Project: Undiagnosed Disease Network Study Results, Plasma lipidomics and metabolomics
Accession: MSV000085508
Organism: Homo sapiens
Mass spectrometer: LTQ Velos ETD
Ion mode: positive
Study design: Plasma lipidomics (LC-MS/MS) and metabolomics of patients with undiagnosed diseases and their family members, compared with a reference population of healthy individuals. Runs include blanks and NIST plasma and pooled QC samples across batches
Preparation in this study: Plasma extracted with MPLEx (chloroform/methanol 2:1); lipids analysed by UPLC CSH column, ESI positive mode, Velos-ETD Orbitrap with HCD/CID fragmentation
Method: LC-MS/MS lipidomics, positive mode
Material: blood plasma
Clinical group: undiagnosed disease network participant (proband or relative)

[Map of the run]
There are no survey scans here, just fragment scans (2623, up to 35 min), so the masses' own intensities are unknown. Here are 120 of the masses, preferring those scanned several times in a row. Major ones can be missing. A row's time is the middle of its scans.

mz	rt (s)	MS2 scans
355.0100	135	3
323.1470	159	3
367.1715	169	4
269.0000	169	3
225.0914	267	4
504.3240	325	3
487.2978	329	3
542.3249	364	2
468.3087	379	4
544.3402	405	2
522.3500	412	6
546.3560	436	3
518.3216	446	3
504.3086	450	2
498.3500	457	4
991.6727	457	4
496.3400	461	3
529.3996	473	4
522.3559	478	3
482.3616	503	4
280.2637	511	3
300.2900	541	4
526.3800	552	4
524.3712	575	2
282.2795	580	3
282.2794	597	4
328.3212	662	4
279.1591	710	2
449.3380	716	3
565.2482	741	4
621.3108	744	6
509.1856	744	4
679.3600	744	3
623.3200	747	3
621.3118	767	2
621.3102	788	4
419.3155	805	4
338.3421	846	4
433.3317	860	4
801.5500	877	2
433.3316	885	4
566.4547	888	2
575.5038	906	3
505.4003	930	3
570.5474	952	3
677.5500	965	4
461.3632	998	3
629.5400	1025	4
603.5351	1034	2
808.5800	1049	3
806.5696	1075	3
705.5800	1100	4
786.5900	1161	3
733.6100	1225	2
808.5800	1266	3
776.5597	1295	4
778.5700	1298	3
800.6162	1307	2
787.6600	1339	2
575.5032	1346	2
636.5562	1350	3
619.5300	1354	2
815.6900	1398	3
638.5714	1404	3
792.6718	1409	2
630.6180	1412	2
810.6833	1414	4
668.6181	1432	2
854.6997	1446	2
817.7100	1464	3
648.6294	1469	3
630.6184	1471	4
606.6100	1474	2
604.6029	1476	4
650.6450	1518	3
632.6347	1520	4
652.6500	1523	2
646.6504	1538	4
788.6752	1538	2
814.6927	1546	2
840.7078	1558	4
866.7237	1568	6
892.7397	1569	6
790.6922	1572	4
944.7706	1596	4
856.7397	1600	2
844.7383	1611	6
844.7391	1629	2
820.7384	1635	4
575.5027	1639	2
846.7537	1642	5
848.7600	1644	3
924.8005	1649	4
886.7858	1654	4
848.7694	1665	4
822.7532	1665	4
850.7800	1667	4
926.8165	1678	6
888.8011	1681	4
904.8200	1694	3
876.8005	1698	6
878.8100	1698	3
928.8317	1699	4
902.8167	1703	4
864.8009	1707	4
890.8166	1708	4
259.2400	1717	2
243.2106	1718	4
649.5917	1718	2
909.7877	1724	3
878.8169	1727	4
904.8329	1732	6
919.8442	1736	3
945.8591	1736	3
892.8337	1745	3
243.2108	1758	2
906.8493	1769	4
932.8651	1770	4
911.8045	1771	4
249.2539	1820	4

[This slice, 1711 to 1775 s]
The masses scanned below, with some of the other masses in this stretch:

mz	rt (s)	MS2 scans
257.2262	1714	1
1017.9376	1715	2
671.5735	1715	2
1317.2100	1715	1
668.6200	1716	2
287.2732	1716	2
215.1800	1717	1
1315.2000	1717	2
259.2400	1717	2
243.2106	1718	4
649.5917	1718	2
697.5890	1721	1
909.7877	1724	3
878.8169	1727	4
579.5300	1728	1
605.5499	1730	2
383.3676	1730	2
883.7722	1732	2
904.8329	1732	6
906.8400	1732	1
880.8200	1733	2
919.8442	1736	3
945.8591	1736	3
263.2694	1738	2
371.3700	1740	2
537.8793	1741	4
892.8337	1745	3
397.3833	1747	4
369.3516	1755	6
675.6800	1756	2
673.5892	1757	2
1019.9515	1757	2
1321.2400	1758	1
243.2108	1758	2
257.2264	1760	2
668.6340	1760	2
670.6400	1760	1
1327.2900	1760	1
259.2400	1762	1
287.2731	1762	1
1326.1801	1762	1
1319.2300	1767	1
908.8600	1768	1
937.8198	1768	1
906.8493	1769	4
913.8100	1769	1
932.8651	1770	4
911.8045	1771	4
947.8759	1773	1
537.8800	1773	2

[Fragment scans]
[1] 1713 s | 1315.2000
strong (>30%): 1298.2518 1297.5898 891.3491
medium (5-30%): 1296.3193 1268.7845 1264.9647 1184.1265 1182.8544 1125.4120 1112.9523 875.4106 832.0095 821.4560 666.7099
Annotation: Composition C90H156NO4+; not identified further. This ion alone may not settle the call. Much of the strong signal is not assigned to this ion.

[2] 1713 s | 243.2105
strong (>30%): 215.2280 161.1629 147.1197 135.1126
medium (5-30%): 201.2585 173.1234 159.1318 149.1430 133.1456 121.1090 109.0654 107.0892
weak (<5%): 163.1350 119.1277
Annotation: Composition C18H27+; not identified further. A better scan would help confirm this. Much of the strong signal is not assigned to this ion.

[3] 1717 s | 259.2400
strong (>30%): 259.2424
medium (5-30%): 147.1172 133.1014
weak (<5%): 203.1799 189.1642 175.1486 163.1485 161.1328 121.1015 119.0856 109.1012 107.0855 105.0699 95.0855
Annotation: Small ions: 109.1012 C8H13+, 95.0855 C7H11+. No formula scored well. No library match.

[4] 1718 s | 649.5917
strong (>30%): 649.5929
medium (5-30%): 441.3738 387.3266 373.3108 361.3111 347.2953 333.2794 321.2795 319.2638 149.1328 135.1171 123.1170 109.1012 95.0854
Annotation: Assigned ions: 373.3108 C25H41O2+, 361.3111 C24H41O2+, 319.2638 C21H35O2+. A weak lead: CE 18:2, C45H76O2, [M+H]+. (p = 0.51)

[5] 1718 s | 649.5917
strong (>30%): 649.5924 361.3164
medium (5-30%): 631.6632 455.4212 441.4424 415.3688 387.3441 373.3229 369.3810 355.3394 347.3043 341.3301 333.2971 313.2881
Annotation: Best ion formula, uncertain: C45H77O2+. A better scan would help confirm this.

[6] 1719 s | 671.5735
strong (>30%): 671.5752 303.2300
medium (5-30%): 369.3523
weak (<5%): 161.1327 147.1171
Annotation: Elutes with scan 4, and the two masses fit one molecule, C45H76O2, as [M+H]+ there and [M+Na]+ here. [M+Na]+ of C45H76O2. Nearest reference: CE 18:2; the fit is partial. Double-bond position and branching are not determined. Class: cholesteryl ester.

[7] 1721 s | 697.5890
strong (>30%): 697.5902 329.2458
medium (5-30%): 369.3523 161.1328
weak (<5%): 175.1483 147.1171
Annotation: Assigned ions: 369.3523 C27H45+, 329.2458 C20H34NaO2+, 161.1328 C12H17+, 147.1171 C11H15+. Ion C47H78NaO2+, likely [M+Na]+ of C47H78O2; structure open. (p = 0.95)

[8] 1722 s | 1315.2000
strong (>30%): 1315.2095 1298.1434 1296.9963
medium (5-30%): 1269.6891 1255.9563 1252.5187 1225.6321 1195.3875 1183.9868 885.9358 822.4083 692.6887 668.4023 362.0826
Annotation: Composition C90H156NO4+; not identified further. This ion alone may not settle the call.

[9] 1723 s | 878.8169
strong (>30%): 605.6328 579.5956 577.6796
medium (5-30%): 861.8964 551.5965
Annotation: Composition C55H108NO6+; not identified further. A better scan would help confirm this.

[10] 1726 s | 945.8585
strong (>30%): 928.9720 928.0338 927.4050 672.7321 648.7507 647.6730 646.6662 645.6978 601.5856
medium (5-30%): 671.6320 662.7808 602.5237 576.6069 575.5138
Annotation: Best ion formula, uncertain: C59H113N2O6+. This ion alone may not settle the call.

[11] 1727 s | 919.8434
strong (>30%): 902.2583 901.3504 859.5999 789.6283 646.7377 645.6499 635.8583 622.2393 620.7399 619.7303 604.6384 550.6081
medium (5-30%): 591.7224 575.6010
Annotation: Best ion formula, uncertain: C57H111N2O6+. This ion alone may not settle the call.

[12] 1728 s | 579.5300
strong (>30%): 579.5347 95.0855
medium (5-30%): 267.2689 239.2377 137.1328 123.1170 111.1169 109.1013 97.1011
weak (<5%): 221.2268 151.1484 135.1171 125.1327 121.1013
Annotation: Small ions: 137.1328 C10H17+, 123.1170 C9H15+, 109.1013 C8H13+, 97.1011 C7H13+, 95.0855 C7H11+. No formula scored well. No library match.

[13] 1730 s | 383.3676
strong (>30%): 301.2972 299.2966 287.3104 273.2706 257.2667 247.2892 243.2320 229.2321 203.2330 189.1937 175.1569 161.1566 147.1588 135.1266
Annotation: Composition C28H47+; not identified further. A better scan would help confirm this.

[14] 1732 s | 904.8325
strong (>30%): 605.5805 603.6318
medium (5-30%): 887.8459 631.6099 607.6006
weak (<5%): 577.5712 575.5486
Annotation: Best ion formula, uncertain: C57H110NO6+. Much of the strong signal is not assigned to this ion.

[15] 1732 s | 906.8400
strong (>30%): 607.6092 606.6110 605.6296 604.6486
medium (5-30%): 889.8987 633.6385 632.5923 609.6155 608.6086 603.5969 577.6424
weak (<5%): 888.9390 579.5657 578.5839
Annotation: Composition C57H110NO6+; not identified further. What was isolated is the M+2 isotope of that ion.

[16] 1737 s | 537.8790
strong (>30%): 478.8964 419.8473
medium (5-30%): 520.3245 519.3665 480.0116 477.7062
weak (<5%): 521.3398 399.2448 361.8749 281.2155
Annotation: Likely inorganic or metal-containing ion. (p = 0.80)

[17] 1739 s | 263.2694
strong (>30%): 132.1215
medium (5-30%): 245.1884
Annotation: Best ion formula, uncertain: C14H35N2O2+. A better scan would help confirm this. Much of the strong signal is not assigned to this ion.

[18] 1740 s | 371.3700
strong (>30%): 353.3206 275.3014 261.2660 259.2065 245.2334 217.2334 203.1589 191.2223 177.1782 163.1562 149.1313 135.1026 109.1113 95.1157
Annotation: Small ions: 163.1562 C6H19N4O+. No formula scored well. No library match.

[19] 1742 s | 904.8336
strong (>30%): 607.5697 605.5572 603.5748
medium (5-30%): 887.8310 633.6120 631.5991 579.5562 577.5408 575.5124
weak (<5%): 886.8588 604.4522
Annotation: Best ion formula, uncertain: C57H110NO6+. (p = 0.85) Likely class: Glycerolipids.

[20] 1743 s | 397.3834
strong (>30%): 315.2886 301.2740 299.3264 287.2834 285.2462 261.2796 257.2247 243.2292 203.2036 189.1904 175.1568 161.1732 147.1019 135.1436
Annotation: Best ion formula, uncertain: C29H49+. A better scan would help confirm this. Much of the strong signal is not assigned to this ion.

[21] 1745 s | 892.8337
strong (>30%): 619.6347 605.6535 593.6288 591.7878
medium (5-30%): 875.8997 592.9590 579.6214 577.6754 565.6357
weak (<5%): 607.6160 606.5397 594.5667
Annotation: Best ion formula, uncertain: C56H110NO6+.

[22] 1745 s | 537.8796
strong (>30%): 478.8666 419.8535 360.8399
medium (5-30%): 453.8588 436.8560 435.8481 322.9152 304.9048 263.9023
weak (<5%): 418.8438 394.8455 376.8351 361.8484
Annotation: Likely inorganic or metal-containing ion. (p = 0.80)

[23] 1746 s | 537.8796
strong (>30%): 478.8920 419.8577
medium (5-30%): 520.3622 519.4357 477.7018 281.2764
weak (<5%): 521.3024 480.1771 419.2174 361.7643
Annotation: Likely inorganic or metal-containing ion. (p = 0.80)

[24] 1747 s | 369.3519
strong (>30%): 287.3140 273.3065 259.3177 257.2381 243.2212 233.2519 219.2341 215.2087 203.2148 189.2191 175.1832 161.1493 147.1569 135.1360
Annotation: Best ion formula, uncertain: C27H45+. A better scan would help confirm this. Much of the strong signal is not assigned to this ion.

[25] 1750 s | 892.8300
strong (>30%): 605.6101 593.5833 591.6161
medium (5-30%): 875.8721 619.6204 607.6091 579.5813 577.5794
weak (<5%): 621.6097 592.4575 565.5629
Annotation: Best ion formula, uncertain: C56H110NO6+. A better scan would help confirm this.

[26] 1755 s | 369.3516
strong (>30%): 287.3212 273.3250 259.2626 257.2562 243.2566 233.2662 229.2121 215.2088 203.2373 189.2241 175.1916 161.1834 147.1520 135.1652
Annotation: Best ion formula, uncertain: C27H45+. A better scan would help confirm this. Much of the strong signal is not assigned to this ion.

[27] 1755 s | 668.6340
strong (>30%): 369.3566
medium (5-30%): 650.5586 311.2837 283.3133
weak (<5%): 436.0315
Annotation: Composition C45H82NO2+; not identified further.

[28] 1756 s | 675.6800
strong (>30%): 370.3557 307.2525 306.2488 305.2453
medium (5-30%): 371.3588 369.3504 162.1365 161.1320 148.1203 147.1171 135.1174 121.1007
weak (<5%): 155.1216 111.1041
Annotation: Small ions: 161.1320 C12H17+, 147.1171 C11H15+, 135.1174 C10H15+, 121.1007 C9H13+. No formula scored well. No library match.

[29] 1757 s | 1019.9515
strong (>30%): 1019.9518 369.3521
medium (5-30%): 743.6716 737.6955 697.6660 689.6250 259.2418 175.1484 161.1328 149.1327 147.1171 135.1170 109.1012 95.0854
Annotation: Ion C72H123O2+, likely [M+H]+ of C72H122O2; structure open. A better scan would help confirm this. (p = 0.71).
Chance of each structure for C72H122O2 [M+H]+:
- 0.25 CC(C)CCCC(C)C1CCC2C3CC=C4CC(CCCCCCCCC=CCCCCCCCC(=O)OC5CCC6(C)C(=CCC7C6CCC6(C)C(C(C)CCCC(C)C)CCC76)C5)CCC4(C)C3CCC12C
- 0.75 something else

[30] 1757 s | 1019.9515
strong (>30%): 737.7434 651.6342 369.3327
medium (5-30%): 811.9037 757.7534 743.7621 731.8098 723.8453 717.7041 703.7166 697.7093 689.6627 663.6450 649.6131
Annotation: Best ion formula, uncertain: C72H123O2+. A better scan would help confirm this. Much of the strong signal is not assigned to this ion.

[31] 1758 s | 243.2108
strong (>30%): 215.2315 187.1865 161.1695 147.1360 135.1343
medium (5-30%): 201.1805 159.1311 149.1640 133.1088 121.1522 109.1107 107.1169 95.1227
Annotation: Composition C18H27+; not identified further. A better scan would help confirm this. Much of the strong signal is not assigned to this ion.

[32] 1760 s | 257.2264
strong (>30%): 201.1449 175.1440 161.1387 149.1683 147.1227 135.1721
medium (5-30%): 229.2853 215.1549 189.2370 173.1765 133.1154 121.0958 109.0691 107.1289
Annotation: Composition C19H29+; not identified further. A better scan would help confirm this. Much of the strong signal is not assigned to this ion.

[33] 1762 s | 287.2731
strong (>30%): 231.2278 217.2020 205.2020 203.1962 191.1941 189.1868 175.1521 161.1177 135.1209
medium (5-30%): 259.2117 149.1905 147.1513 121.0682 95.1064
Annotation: Composition C21H35+; not identified further. A better scan would help confirm this. Much of the strong signal is not assigned to this ion.

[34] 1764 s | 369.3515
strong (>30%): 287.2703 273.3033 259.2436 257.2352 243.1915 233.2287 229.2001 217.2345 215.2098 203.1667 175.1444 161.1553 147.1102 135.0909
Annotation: Best ion formula, uncertain: C27H45+. A better scan would help confirm this. Much of the strong signal is not assigned to this ion.

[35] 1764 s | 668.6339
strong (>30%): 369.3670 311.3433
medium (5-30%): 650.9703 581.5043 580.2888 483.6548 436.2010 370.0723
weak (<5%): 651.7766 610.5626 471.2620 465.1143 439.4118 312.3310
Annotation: Composition C45H82NO2+; not identified further. A better scan would help confirm this. Much of the strong signal is not assigned to this ion.

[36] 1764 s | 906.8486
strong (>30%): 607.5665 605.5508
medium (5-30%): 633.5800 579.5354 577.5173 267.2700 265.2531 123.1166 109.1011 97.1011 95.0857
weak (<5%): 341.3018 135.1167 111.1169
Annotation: triacylglycerol; TG 54:1; C57H108O6; [M+NH4]+.

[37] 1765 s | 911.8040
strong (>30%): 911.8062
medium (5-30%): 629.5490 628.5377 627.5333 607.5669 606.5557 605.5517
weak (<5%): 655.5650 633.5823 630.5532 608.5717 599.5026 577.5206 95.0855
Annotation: Comes out with scan 36, and the two masses fit one molecule, C57H108O6, as [M+NH4]+ there and [M+Na]+ here. That would make the ion C57H108NaO6+.

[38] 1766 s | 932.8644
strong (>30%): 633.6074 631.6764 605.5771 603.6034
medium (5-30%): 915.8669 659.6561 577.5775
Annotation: Best ion formula, uncertain: C59H114NO6+. (p = 0.77)

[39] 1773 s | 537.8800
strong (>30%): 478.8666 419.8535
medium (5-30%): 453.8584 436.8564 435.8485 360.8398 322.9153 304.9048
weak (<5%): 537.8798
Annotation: Likely inorganic or metal-containing ion. (p = 0.80)

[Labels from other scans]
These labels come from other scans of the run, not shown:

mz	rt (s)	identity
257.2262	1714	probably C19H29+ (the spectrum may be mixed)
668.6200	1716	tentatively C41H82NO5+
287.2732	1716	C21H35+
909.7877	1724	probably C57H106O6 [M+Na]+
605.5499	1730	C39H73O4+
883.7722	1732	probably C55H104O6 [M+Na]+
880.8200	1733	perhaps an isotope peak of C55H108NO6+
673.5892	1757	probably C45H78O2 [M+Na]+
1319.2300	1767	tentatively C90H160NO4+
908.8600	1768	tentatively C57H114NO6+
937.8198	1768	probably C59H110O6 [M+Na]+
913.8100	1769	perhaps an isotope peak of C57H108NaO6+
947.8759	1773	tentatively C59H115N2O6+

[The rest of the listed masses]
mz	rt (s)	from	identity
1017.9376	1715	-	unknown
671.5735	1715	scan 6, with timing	probably [M+Na]+ of the molecule that gives 649.5917 (tentatively CE 18:2)
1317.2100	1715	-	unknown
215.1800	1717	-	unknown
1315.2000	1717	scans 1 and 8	probably C90H156NO4+ (the spectrum may be mixed)
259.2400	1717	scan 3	unknown
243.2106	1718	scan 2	probably C18H27+ (the spectrum may be mixed)
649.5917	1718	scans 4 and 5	tentatively CE 18:2, C45H76O2 [M+H]+
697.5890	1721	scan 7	probably C47H78O2 [M+Na]+
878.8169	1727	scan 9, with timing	probably [M+NH4]+ of the molecule that gives 883.7722 (C55H104O6)
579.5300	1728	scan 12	unknown
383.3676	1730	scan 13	probably C28H47+
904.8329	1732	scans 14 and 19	tentatively C57H110NO6+ (the spectrum may be mixed)
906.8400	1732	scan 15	perhaps an isotope peak of C57H110NO6+
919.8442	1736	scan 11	tentatively C57H111N2O6+
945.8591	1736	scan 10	tentatively C59H113N2O6+
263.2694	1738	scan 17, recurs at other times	tentatively C14H35N2O2+ (the spectrum may be mixed) (perhaps background, or a peak's tail)
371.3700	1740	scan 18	unknown
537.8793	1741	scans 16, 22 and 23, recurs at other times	probably an inorganic or metal-containing ion (perhaps background, or a peak's tail)
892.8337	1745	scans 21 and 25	tentatively C56H110NO6+
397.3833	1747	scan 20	tentatively C29H49+ (the spectrum may be mixed)
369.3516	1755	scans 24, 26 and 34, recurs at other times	tentatively C27H45+ (the spectrum may be mixed) (perhaps background, or a peak's tail)
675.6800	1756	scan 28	unknown
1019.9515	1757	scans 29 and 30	probably C72H122O2 [M+H]+
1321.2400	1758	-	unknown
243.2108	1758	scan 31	probably C18H27+ (the spectrum may be mixed)
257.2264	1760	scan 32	probably C19H29+ (the spectrum may be mixed)
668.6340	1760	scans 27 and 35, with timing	probably [M+NH4]+ of the molecule that gives 673.5892 (C45H78O2)
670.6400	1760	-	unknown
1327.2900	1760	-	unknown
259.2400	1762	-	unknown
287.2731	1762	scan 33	probably C21H35+ (the spectrum may be mixed)
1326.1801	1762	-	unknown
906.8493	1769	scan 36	TG 54:1, C57H108O6 [M+NH4]+
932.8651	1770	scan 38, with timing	probably [M+NH4]+ of the molecule that gives 937.8198 (C59H110O6)
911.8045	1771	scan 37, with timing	probably [M+Na]+ of the molecule that gives 906.8493 (TG 54:1)
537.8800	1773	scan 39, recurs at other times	probably an inorganic or metal-containing ion (perhaps background, or a peak's tail)

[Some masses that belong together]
- At 1718 s, 2 masses probably come from one molecule, tentatively CE 18:2 (C45H76O2): 649.5917 [M+H]+ and 671.5735 [M+Na]+.
- At 1732 s, 2 masses probably come from one molecule, C55H104O6: 883.7722 [M+Na]+ and 878.8169 [M+NH4]+.
- At 1757 s, 2 masses probably come from one molecule, C45H78O2: 673.5892 [M+Na]+ and 668.6340 [M+NH4]+.
- At 1768 s, 2 masses probably come from one molecule, C59H110O6: 937.8198 [M+Na]+ and 932.8651 [M+NH4]+.
- At 1769 s, 2 masses probably come from one molecule, TG 54:1 (C57H108O6): 906.8493 [M+NH4]+ and 911.8045 [M+Na]+.